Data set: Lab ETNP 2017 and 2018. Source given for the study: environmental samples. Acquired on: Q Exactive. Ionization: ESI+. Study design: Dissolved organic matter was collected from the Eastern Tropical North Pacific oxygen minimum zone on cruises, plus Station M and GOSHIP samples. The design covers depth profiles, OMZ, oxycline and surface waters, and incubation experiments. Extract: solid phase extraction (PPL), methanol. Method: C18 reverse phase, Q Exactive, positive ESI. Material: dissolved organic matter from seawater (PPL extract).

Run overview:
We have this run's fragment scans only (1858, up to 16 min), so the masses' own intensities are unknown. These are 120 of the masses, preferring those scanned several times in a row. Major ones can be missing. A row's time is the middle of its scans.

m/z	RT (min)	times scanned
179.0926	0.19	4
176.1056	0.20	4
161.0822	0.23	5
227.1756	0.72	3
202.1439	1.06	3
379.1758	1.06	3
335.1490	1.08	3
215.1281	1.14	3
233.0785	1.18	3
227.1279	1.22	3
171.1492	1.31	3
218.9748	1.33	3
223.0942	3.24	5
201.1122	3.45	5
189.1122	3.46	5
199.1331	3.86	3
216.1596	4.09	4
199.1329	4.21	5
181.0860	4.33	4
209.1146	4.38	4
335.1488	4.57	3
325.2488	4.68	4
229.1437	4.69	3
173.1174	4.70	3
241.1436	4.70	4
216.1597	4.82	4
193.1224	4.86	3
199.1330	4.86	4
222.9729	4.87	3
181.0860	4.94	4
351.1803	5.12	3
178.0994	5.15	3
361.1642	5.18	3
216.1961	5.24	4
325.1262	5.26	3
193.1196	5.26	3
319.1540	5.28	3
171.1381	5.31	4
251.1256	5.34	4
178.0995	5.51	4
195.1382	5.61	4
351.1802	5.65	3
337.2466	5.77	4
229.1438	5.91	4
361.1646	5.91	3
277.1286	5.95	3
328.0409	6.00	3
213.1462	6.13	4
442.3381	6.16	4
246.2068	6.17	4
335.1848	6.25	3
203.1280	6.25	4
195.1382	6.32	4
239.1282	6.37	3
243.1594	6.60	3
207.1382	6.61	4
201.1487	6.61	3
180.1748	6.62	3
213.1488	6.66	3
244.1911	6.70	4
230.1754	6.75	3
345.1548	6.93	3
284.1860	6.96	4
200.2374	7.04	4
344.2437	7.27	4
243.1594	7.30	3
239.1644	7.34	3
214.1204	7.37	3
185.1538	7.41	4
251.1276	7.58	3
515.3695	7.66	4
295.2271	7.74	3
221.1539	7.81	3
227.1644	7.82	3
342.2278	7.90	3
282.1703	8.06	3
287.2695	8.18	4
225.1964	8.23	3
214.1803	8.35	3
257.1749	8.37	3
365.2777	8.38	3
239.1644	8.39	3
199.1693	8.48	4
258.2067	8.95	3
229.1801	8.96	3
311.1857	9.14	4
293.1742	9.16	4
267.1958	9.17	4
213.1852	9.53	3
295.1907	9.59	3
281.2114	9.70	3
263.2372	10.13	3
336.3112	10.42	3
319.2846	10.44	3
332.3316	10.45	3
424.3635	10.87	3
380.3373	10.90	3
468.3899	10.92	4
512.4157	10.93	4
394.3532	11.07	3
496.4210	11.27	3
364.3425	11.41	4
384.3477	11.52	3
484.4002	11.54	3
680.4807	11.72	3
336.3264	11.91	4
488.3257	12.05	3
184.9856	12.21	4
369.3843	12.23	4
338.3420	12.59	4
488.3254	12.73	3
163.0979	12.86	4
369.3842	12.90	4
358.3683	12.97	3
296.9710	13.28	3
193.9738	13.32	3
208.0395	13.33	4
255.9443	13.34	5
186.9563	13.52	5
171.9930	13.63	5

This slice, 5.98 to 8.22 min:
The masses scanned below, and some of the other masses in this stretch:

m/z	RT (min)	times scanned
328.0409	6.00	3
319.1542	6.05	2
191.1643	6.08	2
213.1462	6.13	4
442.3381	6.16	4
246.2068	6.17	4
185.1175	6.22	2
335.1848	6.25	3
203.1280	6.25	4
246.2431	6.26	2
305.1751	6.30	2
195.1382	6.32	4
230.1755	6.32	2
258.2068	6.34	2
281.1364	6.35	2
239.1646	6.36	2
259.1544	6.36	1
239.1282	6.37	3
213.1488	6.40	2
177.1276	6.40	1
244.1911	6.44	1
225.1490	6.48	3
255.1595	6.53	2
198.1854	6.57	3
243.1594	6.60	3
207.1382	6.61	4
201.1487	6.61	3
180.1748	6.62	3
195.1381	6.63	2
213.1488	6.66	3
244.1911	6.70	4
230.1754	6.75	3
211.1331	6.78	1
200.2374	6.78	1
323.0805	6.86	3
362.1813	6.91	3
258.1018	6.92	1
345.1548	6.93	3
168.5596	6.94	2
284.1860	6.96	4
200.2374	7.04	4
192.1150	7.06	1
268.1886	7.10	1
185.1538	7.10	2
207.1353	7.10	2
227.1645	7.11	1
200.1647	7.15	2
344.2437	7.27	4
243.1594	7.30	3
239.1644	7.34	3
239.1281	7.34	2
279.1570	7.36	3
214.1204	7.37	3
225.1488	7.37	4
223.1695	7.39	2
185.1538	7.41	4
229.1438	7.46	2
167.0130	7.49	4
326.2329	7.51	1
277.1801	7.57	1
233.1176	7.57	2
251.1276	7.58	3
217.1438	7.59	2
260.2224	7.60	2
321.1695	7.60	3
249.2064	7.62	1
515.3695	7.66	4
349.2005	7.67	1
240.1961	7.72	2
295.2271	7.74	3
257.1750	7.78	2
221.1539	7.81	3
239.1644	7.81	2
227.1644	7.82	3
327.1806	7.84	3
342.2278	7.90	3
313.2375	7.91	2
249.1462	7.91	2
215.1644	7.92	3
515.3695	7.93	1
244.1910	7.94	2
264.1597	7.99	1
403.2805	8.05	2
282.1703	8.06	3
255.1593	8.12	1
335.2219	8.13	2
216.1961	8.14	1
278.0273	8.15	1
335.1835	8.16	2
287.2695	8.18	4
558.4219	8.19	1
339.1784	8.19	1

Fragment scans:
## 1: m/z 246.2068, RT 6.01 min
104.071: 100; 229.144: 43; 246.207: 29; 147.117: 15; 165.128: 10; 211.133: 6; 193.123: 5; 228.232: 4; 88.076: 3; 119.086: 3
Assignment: Ion formula C13H28NO3+; adduct and structure open. Estimated probability 0.99.
Peaks: 246.207 C13H28NO3+ precursor; 165.128 C11H17O+; 147.117 C11H15+; 104.071 C4H10NO2+

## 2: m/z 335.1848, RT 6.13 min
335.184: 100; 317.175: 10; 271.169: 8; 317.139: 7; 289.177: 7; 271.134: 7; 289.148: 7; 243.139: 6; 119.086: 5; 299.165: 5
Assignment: Ion formula C19H27O5+; adduct and structure open. Estimated probability 1.00.
Peaks: 335.184 C19H27O5+ precursor; 317.175 C19H25O4+ (loss of H2O); 299.165 C19H23O3+ (loss of 2 H2O); 271.169 C18H23O2+ (loss of CH2O2 + H2O); 243.139 C16H19O2+ (loss of C3H8O3); 119.086 C9H11+

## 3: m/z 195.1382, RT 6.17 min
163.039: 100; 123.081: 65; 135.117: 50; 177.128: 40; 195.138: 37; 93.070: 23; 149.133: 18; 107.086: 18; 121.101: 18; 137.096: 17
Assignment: Ion formula C12H19O2+; adduct and structure open. Estimated probability 0.99.
Peaks: 195.138 C12H19O2+ precursor; 177.128 C12H17O+ (loss of H2O); 149.133 C11H17+ (loss of CH2O2); 137.096 C9H13O+ (loss of C3H6O); 135.117 C10H15+ (loss of C2H4O2); 123.081 C8H11O+ (loss of C4H8O); 107.086 C8H11+ (loss of C4H8O2); 93.070 C7H9+

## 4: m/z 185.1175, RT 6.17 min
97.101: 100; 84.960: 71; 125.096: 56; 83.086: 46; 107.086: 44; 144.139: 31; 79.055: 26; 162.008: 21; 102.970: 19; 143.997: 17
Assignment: Ion formula C10H17O3+; adduct and structure open. Estimated probability 1.00.
Peaks: 125.096 C8H13O+ (loss of C2H4O2); 107.086 C8H11+ (loss of C2H6O3); 97.101 C7H13+ (loss of C3H4O3); 83.086 C6H11+; 79.055 C6H7+

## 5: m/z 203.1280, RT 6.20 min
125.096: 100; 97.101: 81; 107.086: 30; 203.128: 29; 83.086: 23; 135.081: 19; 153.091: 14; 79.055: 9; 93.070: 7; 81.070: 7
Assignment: Tentatively COC(=O)CCCCCCCC(=O)O or a related isomer (C10H18O4, [M+H]+). Estimated probability 0.52.
Chance of each structure for C10H18O4 [M+H]+: COC(=O)CCCCCCCC(=O)O (39%); Sebacic acid, O=C(O)CCCCCCCCC(=O)O (9%); other (52%)
Peaks: 203.128 C10H19O4+ precursor; 153.091 C9H13O2+; 135.081 C9H11O+; 125.096 C8H13O+ (loss of C2H6O3); 107.086 C8H11+; 97.101 C7H13+; 93.070 C7H9+; 83.086 C6H11+; 81.070 C6H9+; 79.055 C6H7+

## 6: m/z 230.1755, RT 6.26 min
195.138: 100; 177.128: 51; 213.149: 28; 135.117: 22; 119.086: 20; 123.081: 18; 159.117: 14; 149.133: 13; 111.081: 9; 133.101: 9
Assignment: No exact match. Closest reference: 3-(5,6-dihydroxyheptyl)-4-methyl-2H-furan-5-one, CC1=C(CCCCC(O)C(C)O)COC1=O ([M+NH4]+ 246.1700), shifted by -15.9949 (-O). Ion C12H24NO3+, neutral C12H20O3. Treat the relationship as a lead only.
Peaks: 213.149 C12H21O3+ (loss of NH3); 195.138 C12H19O2+ (loss of H2O + NH3); 177.128 C12H17O+ (loss of 2 H2O + NH3); 159.117 C12H15+; 149.133 C11H17+; 135.117 C10H15+; 133.101 C10H13+; 123.081 C8H11O+; 119.086 C9H11+; 111.081 C7H11O+

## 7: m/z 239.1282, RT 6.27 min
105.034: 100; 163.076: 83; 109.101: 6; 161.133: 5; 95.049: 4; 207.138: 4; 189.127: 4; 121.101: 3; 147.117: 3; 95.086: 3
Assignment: Likely formula C13H18O4 ([M+H]+, ion C13H19O4+). Estimated probability 0.95. Class: Benzene and substituted derivatives.
Peaks: 163.076 C10H11O2+ (loss of C3H8O2); 161.133 C12H17+ (loss of CH2O4); 109.101 C8H13+; 105.034 C7H5O+; 95.049 C6H7O+

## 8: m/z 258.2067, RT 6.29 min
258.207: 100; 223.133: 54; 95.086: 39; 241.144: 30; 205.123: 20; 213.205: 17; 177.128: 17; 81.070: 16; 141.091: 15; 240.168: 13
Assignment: Ion formula C14H28NO3+; adduct and structure open. Estimated probability 0.95.
Peaks: 258.207 C14H28NO3+ precursor; 177.128 C12H17O+; 141.091 C8H13O2+; 95.086 C7H11+; 81.070 C6H9+

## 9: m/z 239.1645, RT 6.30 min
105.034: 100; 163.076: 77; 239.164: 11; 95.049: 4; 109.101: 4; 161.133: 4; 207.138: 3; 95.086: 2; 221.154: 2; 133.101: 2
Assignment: Likely formula C14H22O3 ([M+H]+, ion C14H23O3+). Estimated probability 0.83.
Peaks: 239.164 C14H23O3+ precursor; 105.034 C7H5O+; 95.049 C6H7O+

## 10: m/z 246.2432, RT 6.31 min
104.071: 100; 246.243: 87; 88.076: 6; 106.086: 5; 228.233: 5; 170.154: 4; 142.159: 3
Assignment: Ion formula C14H32NO2+; adduct and structure open. Estimated probability 0.98. Class: Fatty Acyls.
Peaks: 246.243 C14H32NO2+ precursor; 228.233 C14H30NO+ (loss of H2O)

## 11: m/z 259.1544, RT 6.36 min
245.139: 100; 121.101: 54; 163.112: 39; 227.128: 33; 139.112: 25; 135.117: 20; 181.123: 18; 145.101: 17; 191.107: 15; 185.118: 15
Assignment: Likely formula C13H22O5 ([M+H]+, ion C13H23O5+). Estimated probability 0.96.
Peaks: 245.139 C12H21O5+ (loss of CH2); 227.128 C12H19O4+ (loss of CH4O); 191.107 C12H15O2+; 185.118 C10H17O3+ (loss of C3H6O2); 181.123 C11H17O2+ (loss of C2H6O3); 163.112 C11H15O+; 145.101 C11H13+; 139.112 C9H15O+; 135.117 C10H15+

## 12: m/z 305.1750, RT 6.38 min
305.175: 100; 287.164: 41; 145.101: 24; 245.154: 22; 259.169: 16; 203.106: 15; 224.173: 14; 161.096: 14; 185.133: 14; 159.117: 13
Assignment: Ion formula C18H25O4+; adduct and structure open. Estimated probability 0.99.
Chance of each structure for C18H24O4 [M+H]+: C=C1CCC(C2CC(=O)OC2=O)C(=O)CCC2C1CC2(C)C (22%); other (78%)
Peaks: 305.175 C18H25O4+ precursor; 287.164 C18H23O3+ (loss of H2O); 259.169 C17H23O2+ (loss of CH2O2); 245.154 C16H21O2+ (loss of C2H4O2); 203.106 C13H15O2+; 185.133 C14H17+; 161.096 C11H13O+; 159.117 C12H15+; 145.101 C11H13+

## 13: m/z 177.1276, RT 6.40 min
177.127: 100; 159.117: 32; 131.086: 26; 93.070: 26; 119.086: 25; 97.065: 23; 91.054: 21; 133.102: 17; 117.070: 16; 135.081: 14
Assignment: Elutes with scan 6, and together they fit one molecule, C12H20O3, as [M+NH4]+ there and [M+H-2H2O]+ here. That would make the ion C12H17O+.
Peaks: 177.127 C12H17O+ precursor; 159.117 C12H15+ (loss of H2O); 135.081 C9H11O+ (loss of C3H6); 133.102 C10H13+ (loss of C2H4O); 131.086 C10H11+ (loss of C2H6O); 119.086 C9H11+ (loss of C3H6O); 117.070 C9H9+ (loss of C3H8O); 97.065 C6H9O+ (loss of C6H8); 93.070 C7H9+ (loss of C5H8O); 91.054 C7H7+ (loss of C5H10O)

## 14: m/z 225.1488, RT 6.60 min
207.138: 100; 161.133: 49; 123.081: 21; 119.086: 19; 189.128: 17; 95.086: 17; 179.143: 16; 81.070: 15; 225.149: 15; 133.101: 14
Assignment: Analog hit: FA 18:2;O3 | [M+H-2H2O]+ | delta -68.0626 | -C5H8. Ion formula C13H21O3+. The formula is firmer than the structure.
Peaks: 225.149 C13H21O3+ precursor; 207.138 C13H19O2+ (loss of H2O); 189.128 C13H17O+ (loss of 2 H2O); 179.143 C12H19O+ (loss of CH2O2); 161.133 C12H17+ (loss of CH2O2 + H2O); 133.101 C10H13+ (loss of C3H8O3); 123.081 C8H11O+; 119.086 C9H11+; 95.086 C7H11+; 81.070 C6H9+

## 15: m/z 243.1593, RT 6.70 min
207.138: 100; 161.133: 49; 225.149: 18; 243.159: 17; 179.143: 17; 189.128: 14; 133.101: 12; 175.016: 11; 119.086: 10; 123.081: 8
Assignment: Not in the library, but it fragments like Dodecanedioic acid (O=C(O)CCCCCCCCCCC(=O)O) offset by +12.0000 = +C. Likely C13H22O4, observed as [M+H]+. The link is tentative.
Peaks: 243.159 C13H23O4+ precursor; 225.149 C13H21O3+ (loss of H2O); 207.138 C13H19O2+ (loss of 2 H2O); 189.128 C13H17O+ (loss of 3 H2O); 179.143 C12H19O+ (loss of CH2O2 + H2O); 161.133 C12H17+; 133.101 C10H13+; 123.081 C8H11O+; 119.086 C9H11+

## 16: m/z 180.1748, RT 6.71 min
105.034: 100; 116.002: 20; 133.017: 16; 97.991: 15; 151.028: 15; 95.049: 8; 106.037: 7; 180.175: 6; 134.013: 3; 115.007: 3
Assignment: Ion formula C12H22N+; adduct and structure open. Possibly formed in the source. Much of the strong signal is not assigned to this ion.

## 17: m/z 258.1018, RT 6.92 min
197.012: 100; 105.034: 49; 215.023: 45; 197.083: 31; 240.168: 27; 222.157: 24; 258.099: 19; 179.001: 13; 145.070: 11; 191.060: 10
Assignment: No confident match or formula.

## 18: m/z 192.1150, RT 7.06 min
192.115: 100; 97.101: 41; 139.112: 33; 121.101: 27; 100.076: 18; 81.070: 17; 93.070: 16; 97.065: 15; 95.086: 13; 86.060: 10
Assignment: Likely formula C9H18ClNO ([M+H]+, ion C9H19ClNO+). Estimated probability 0.78.
Chance of each structure for C9H18ClNO [M+H]+: 9-chlorononanamide, NC(=O)CCCCCCCCCl (44%); other (56%)
Peaks: 192.115 C9H19ClNO+ precursor; 100.076 C5H10NO+ (loss of C4H9Cl); 97.101 C7H13+ (loss of C2H6ClNO); 97.065 C6H9O+; 95.086 C7H11+; 93.070 C7H9+; 86.060 C4H8NO+; 81.070 C6H9+

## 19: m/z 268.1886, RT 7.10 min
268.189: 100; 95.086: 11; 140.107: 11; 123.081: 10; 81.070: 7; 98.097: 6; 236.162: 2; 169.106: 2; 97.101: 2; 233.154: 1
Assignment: Ion formula probably C13H27NNaO3+. Another ion of the same compound would help confirm this. Estimated probability 0.87.
Peaks: 268.189 C13H27NNaO3+ precursor; 236.162 C12H23NNaO2+ (loss of CH4O); 140.107 C8H14NO+; 123.081 C8H11O+; 98.097 C6H12N+; 97.101 C7H13+; 95.086 C7H11+; 81.070 C6H9+

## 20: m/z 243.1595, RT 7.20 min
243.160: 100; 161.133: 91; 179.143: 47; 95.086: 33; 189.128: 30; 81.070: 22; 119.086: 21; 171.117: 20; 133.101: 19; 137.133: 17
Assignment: Likely formula C13H22O4 ([M+H]+, ion C13H23O4+). Estimated probability 0.97. Class: Fatty Acyls.
Peaks: 243.160 C13H23O4+ precursor; 189.128 C13H17O+ (loss of 3 H2O); 179.143 C12H19O+ (loss of CH2O2 + H2O); 171.117 C13H15+; 161.133 C12H17+; 137.133 C10H17+; 133.101 C10H13+; 119.086 C9H11+; 95.086 C7H11+; 81.070 C6H9+

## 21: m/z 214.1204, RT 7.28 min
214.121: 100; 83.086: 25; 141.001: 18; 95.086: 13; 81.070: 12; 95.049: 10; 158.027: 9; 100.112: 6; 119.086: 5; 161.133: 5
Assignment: Ion formula probably C12H17NNaO+. Another ion of the same compound would help confirm this. Estimated probability 0.69.
Peaks: 214.121 C12H17NNaO+ precursor; 161.133 C12H17+ (loss of NNaO); 119.086 C9H11+ (loss of C3H6NNaO); 100.112 C6H14N+; 95.086 C7H11+; 95.049 C6H7O+; 83.086 C6H11+; 81.070 C6H9+

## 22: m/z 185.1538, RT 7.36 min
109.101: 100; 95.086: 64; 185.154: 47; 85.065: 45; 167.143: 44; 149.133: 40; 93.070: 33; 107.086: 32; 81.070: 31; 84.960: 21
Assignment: Likely formula C11H20O2 ([M+H]+, ion C11H21O2+). Estimated probability 0.90.
Peaks: 185.154 C11H21O2+ precursor; 167.143 C11H19O+ (loss of H2O); 149.133 C11H17+ (loss of 2 H2O); 109.101 C8H13+ (loss of C3H8O2); 107.086 C8H11+; 95.086 C7H11+ (loss of C4H10O2); 93.070 C7H9+; 85.065 C5H9O+; 81.070 C6H9+

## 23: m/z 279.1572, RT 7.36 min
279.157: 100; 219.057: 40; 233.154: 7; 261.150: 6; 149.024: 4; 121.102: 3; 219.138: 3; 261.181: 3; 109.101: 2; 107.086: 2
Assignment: Ion formula C14H24NaO4+; adduct and structure open. Another ion of the same compound would help confirm this.

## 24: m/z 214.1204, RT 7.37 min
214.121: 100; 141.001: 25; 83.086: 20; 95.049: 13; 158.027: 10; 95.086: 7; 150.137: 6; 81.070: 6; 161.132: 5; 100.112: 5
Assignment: By mass alone: 161.132 C12H17+, 100.112 C6H14N+, 95.086 C7H11+, 95.049 C6H7O+, 83.086 C6H11+, 81.070 C6H9+.

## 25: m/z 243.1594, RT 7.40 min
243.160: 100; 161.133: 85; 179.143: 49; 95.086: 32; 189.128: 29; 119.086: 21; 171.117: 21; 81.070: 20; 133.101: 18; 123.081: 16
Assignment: Likely formula C13H22O4 ([M+H]+, ion C13H23O4+). Estimated probability 0.97. Class: Fatty Acyls.
Peaks: 243.160 C13H23O4+ precursor; 189.128 C13H17O+ (loss of 3 H2O); 179.143 C12H19O+ (loss of CH2O2 + H2O); 171.117 C13H15+; 161.133 C12H17+; 133.101 C10H13+; 123.081 C8H11O+; 119.086 C9H11+; 95.086 C7H11+; 81.070 C6H9+

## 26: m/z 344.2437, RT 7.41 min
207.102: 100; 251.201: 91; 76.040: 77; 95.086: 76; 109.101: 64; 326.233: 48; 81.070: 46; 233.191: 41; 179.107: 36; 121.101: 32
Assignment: Likely formula C18H33NO5 ([M+H]+, ion C18H34NO5+). Estimated probability 0.98. Class: Carboxylic acids and derivatives.
Chance of each structure for C18H33NO5 [M+H]+: O=C(O)CNC(=O)CCCCCCCCC(=O)CCCCCCO (in silico) (11%); other (89%)
Peaks: 326.233 C18H32NO4+ (loss of H2O); 251.201 C16H27O2+ (loss of C2H7NO3); 233.191 C16H25O+; 179.107 C11H15O2+; 109.101 C8H13+; 95.086 C7H11+; 81.070 C6H9+; 76.040 C2H6NO2+

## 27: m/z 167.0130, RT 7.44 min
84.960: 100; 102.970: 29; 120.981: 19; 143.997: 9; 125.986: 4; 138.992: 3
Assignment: Reads as inorganic or metal-containing ion. Estimated probability 0.80.

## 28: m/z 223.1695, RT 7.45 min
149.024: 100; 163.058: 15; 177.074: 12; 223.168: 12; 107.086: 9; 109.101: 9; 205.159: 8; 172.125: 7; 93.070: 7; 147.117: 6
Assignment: Likely formula C14H22O2 ([M+H]+, ion C14H23O2+). Much of the strong signal is not assigned to this ion.

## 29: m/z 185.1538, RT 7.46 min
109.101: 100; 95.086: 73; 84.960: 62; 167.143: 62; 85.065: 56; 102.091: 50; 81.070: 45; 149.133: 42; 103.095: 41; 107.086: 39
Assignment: Likely formula C11H20O2 ([M+H]+, ion C11H21O2+). Estimated probability 0.88.
Peaks: 167.143 C11H19O+ (loss of H2O); 149.133 C11H17+ (loss of 2 H2O); 109.101 C8H13+ (loss of C3H8O2); 107.086 C8H11+; 95.086 C7H11+ (loss of C4H10O2); 85.065 C5H9O+; 81.070 C6H9+

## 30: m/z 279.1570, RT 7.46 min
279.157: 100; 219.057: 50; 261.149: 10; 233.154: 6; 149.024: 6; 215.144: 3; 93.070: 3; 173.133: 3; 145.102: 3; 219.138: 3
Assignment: Ion formula C14H24NaO4+; adduct and structure open. Another ion of the same compound would help confirm this.

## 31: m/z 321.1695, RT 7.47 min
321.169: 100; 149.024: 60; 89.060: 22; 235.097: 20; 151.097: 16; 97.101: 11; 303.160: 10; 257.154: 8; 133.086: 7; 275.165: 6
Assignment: Likely formula C18H24O5 ([M+H]+, ion C18H25O5+). This scan alone may not settle the call. Estimated probability 0.77.
Chance of each structure for C18H24O5 [M+H]+: COC12CCC3(CO1)C1CCCC(=O)C1CC1OC(=O)C2(C)C13 (in silico) (10%); COC(=O)C12CC3CCC1(CC3=O)C1C(=O)CCC(C)(C)C1O2 (4%); other (86%)
Peaks: 321.169 C18H25O5+ precursor; 303.160 C18H23O4+ (loss of H2O); 275.165 C17H23O3+ (loss of CH2O2); 257.154 C17H21O2+ (loss of CH2O2 + H2O); 235.097 C13H15O4+ (loss of C5H10O); 151.097 C6H15O4+; 149.024 C8H5O3+; 97.101 C7H13+

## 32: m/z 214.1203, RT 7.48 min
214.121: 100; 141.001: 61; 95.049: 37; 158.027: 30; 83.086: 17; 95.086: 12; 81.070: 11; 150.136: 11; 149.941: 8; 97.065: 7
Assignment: By mass alone: 97.065 C6H9O+, 95.086 C7H11+, 95.049 C6H7O+, 83.086 C6H11+, 81.070 C6H9+.

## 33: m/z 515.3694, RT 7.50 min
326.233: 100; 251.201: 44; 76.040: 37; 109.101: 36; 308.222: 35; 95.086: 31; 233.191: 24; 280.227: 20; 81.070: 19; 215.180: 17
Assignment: Likely formula C27H47NO7 ([M+NH4]+, ion C27H51N2O7+). Estimated probability 0.87. Class: Carboxylic acids and derivatives.
Peaks: 326.233 C18H32NO4+; 308.222 C18H30NO3+; 280.227 C17H30NO2+; 251.201 C16H27O2+; 233.191 C16H25O+; 215.180 C16H23+; 109.101 C8H13+; 95.086 C7H11+; 81.070 C6H9+; 76.040 C2H6NO2+

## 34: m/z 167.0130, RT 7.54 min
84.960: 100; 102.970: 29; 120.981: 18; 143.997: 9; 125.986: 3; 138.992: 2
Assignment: Reads as inorganic or metal-containing ion. Estimated probability 0.80.

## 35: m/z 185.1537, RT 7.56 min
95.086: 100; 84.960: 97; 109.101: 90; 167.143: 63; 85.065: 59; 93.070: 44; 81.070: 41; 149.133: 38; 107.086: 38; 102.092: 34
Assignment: Likely formula C11H20O2 ([M+H]+, ion C11H21O2+). Estimated probability 0.88.
Peaks: 167.143 C11H19O+ (loss of H2O); 149.133 C11H17+ (loss of 2 H2O); 109.101 C8H13+ (loss of C3H8O2); 107.086 C8H11+; 95.086 C7H11+ (loss of C4H10O2); 93.070 C7H9+; 85.065 C5H9O+; 81.070 C6H9+

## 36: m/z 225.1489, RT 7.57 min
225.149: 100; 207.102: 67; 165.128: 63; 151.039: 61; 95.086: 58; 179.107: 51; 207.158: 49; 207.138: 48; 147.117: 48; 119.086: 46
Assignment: Likely formula C13H20O3 ([M+H]+, ion C13H21O3+). Estimated probability 0.85.
Chance of each structure for C13H20O3 [M+H]+: Methyl jasmonate, CCC=CCC1C(=O)CCC1CC(=O)OC (16%); other (84%)
Peaks: 225.149 C13H21O3+ precursor; 207.138 C13H19O2+ (loss of H2O); 179.107 C11H15O2+ (loss of C2H6O); 165.128 C11H17O+ (loss of C2H4O2); 147.117 C11H15+ (loss of C2H6O3); 119.086 C9H11+; 95.086 C7H11+

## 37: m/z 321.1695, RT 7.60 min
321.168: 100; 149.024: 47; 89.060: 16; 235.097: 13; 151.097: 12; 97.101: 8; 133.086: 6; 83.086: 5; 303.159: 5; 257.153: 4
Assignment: Likely formula C18H24O5 ([M+H]+, ion C18H25O5+). This scan alone may not settle the call. Estimated probability 0.82.
Peaks: 321.168 C18H25O5+ precursor; 303.159 C18H23O4+ (loss of H2O); 257.153 C17H21O2+ (loss of CH2O2 + H2O); 235.097 C13H15O4+ (loss of C5H10O); 151.097 C6H15O4+; 149.024 C8H5O3+; 97.101 C7H13+; 83.086 C6H11+

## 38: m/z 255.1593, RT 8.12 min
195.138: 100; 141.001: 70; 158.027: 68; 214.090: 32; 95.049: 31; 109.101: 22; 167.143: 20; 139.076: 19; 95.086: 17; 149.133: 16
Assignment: Likely formula C14H22O4 ([M+H]+, ion C14H23O4+). Estimated probability 0.86.
Peaks: 195.138 C12H19O2+ (loss of C2H4O2); 167.143 C11H19O+ (loss of C3H4O3); 149.133 C11H17+; 139.076 C8H11O2+; 109.101 C8H13+; 95.086 C7H11+; 95.049 C6H7O+

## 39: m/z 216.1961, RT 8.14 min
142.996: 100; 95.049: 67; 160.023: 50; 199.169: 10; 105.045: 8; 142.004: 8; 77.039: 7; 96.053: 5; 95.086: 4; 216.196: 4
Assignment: Ion formula probably C12H26NO2+. Much of the strong signal is not assigned to this ion.

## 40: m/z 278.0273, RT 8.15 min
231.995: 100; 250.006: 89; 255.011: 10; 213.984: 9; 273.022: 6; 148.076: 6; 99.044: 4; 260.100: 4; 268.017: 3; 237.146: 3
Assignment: Reads as metal adduct ion. Estimated probability 0.59.

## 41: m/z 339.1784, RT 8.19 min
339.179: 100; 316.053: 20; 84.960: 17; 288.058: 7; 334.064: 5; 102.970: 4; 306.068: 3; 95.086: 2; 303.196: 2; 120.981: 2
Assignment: Ion formula probably C16H28NaO6+. Another ion of the same compound would help confirm this.

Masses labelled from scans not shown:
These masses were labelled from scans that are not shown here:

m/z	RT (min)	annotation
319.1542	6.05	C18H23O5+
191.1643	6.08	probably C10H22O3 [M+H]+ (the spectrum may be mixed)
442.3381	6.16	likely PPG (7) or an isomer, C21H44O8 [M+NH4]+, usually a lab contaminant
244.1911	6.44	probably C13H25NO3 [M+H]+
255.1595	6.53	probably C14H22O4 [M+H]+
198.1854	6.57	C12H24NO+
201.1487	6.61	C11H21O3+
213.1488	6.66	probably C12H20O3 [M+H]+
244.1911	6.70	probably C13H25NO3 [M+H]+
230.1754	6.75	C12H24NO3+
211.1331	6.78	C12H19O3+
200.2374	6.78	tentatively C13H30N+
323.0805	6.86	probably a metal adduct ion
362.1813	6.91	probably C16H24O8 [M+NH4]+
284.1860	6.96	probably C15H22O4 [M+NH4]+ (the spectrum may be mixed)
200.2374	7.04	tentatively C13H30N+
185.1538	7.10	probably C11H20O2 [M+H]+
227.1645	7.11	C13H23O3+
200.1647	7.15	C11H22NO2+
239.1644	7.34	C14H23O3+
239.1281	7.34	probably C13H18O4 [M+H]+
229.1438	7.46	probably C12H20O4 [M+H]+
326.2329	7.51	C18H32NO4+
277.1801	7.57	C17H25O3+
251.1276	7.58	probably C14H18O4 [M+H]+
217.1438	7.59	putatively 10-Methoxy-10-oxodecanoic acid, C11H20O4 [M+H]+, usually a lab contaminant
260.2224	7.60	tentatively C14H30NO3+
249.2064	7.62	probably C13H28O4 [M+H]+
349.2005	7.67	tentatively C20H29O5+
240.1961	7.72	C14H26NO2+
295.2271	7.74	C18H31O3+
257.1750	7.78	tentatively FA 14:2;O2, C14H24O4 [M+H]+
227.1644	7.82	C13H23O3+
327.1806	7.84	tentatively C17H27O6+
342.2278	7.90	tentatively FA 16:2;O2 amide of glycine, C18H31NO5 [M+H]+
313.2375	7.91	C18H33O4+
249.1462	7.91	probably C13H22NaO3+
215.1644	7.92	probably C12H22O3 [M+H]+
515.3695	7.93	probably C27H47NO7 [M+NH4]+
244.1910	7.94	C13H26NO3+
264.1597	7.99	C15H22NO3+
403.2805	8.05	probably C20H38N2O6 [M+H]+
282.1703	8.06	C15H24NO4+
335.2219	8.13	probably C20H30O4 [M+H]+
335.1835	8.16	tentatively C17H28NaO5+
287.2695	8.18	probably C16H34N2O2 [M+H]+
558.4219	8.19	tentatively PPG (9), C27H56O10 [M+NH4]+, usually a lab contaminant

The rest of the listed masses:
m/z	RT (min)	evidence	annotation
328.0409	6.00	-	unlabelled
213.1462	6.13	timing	probably [M+Na]+ of the molecule that gives 191.1643 (C10H22O3)
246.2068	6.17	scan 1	C13H28NO3+
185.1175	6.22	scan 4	C10H17O3+
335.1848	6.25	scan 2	C19H27O5+
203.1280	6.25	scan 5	tentatively COC(=O)CCCCCCCC(=O)O or an isomer, C10H18O4 [M+H]+
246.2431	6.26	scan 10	C14H32NO2+
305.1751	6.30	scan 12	C18H25O4+
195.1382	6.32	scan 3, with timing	probably [M+H-H2O]+ of the molecule that gives 230.1755 (C12H20O3)
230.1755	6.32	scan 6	probably C12H20O3 [M+NH4]+
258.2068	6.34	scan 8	C14H28NO3+
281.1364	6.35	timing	probably [M+Na]+ of the molecule that gives 259.1544 (C13H22O5)
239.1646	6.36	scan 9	probably C14H22O3 [M+H]+
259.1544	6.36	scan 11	probably C13H22O5 [M+H]+
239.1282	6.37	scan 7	probably C13H18O4 [M+H]+
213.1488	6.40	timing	probably [M+H]+ of the molecule that gives 230.1755 (C12H20O3)
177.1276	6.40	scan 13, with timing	probably [M+H-2H2O]+ of the molecule that gives 230.1755 (C12H20O3)
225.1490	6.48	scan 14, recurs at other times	C13H21O3+ (perhaps background, or a peak's tail)
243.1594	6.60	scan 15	probably C13H22O4 [M+H]+
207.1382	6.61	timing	probably [M+H-2H2O]+ of the molecule that gives 243.1594 (C13H22O4)
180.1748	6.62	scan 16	probably C12H22N+ (the spectrum may be mixed)
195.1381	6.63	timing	probably [M+H-H2O]+ of the molecule that gives 213.1488 (C12H20O3)
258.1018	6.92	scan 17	unlabelled
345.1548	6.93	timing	probably [M+H]+ of the molecule that gives 362.1813 (C16H24O8)
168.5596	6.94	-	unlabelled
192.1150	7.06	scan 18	probably C9H18ClNO [M+H]+
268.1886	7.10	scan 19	tentatively C13H27NNaO3+
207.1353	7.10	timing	probably [M+Na]+ of the molecule that gives 185.1538 (C11H20O2)
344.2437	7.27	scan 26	probably C18H33NO5 [M+H]+
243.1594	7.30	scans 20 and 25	probably C13H22O4 [M+H]+
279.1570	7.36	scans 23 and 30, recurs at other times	probably C14H24NaO4+ (perhaps background, or a peak's tail)
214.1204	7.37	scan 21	tentatively C12H17NNaO+
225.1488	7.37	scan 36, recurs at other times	probably C13H20O3 [M+H]+ (perhaps background, or a peak's tail)
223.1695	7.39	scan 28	probably C14H22O2 [M+H]+ (the spectrum may be mixed)
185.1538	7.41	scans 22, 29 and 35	probably C11H20O2 [M+H]+
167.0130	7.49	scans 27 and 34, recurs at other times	probably an inorganic or metal-containing ion (perhaps background, or a peak's tail)
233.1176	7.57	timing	probably [M+H-H2O]+ of the molecule that gives 251.1276 (C14H18O4)
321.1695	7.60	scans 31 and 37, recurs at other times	probably C18H24O5 [M+H]+ (perhaps background, or a peak's tail)
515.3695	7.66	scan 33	probably C27H47NO7 [M+NH4]+
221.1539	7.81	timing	probably [M+H-2H2O]+ of the molecule that gives 257.1750 (tentatively FA 14:2;O2)
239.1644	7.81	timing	probably [M+H-H2O]+ of the molecule that gives 257.1750 (tentatively FA 14:2;O2)
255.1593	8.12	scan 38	probably C14H22O4 [M+H]+
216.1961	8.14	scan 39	tentatively C12H26NO2+ (the spectrum may be mixed)
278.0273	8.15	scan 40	probably a metal adduct ion
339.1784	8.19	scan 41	tentatively C16H28NaO6+

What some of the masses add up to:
- At 6.08 min, 2 masses probably come from one molecule, C10H22O3: 191.1643 [M+H]+ and 213.1462 [M+Na]+.
- At 6.32 min, 4 masses probably come from one molecule, C12H20O3: 230.1755 [M+NH4]+, 213.1488 [M+H]+, 195.1382 [M+H-H2O]+ and 177.1276 [M+H-2H2O]+.
- At 6.36 min, 2 masses probably come from one molecule, C13H22O5: 259.1544 [M+H]+ and 281.1364 [M+Na]+.
- At 6.60 min, 2 masses probably come from one molecule, C13H22O4: 243.1594 [M+H]+ and 207.1382 [M+H-2H2O]+.
- At 6.66 min, 2 masses probably come from one molecule, C12H20O3: 213.1488 [M+H]+ and 195.1381 [M+H-H2O]+.
- At 6.91 min, 2 masses probably come from one molecule, C16H24O8: 362.1813 [M+NH4]+ and 345.1548 [M+H]+.
- At 7.10 min, 2 masses probably come from one molecule, C11H20O2: 185.1538 [M+H]+ and 207.1353 [M+Na]+.
- At 7.58 min, 2 masses probably come from one molecule, C14H18O4: 251.1276 [M+H]+ and 233.1176 [M+H-H2O]+.
- At 7.78 min, 3 masses probably come from one molecule, tentatively FA 14:2;O2 (C14H24O4): 257.1750 [M+H]+, 239.1644 [M+H-H2O]+ and 221.1539 [M+H-2H2O]+.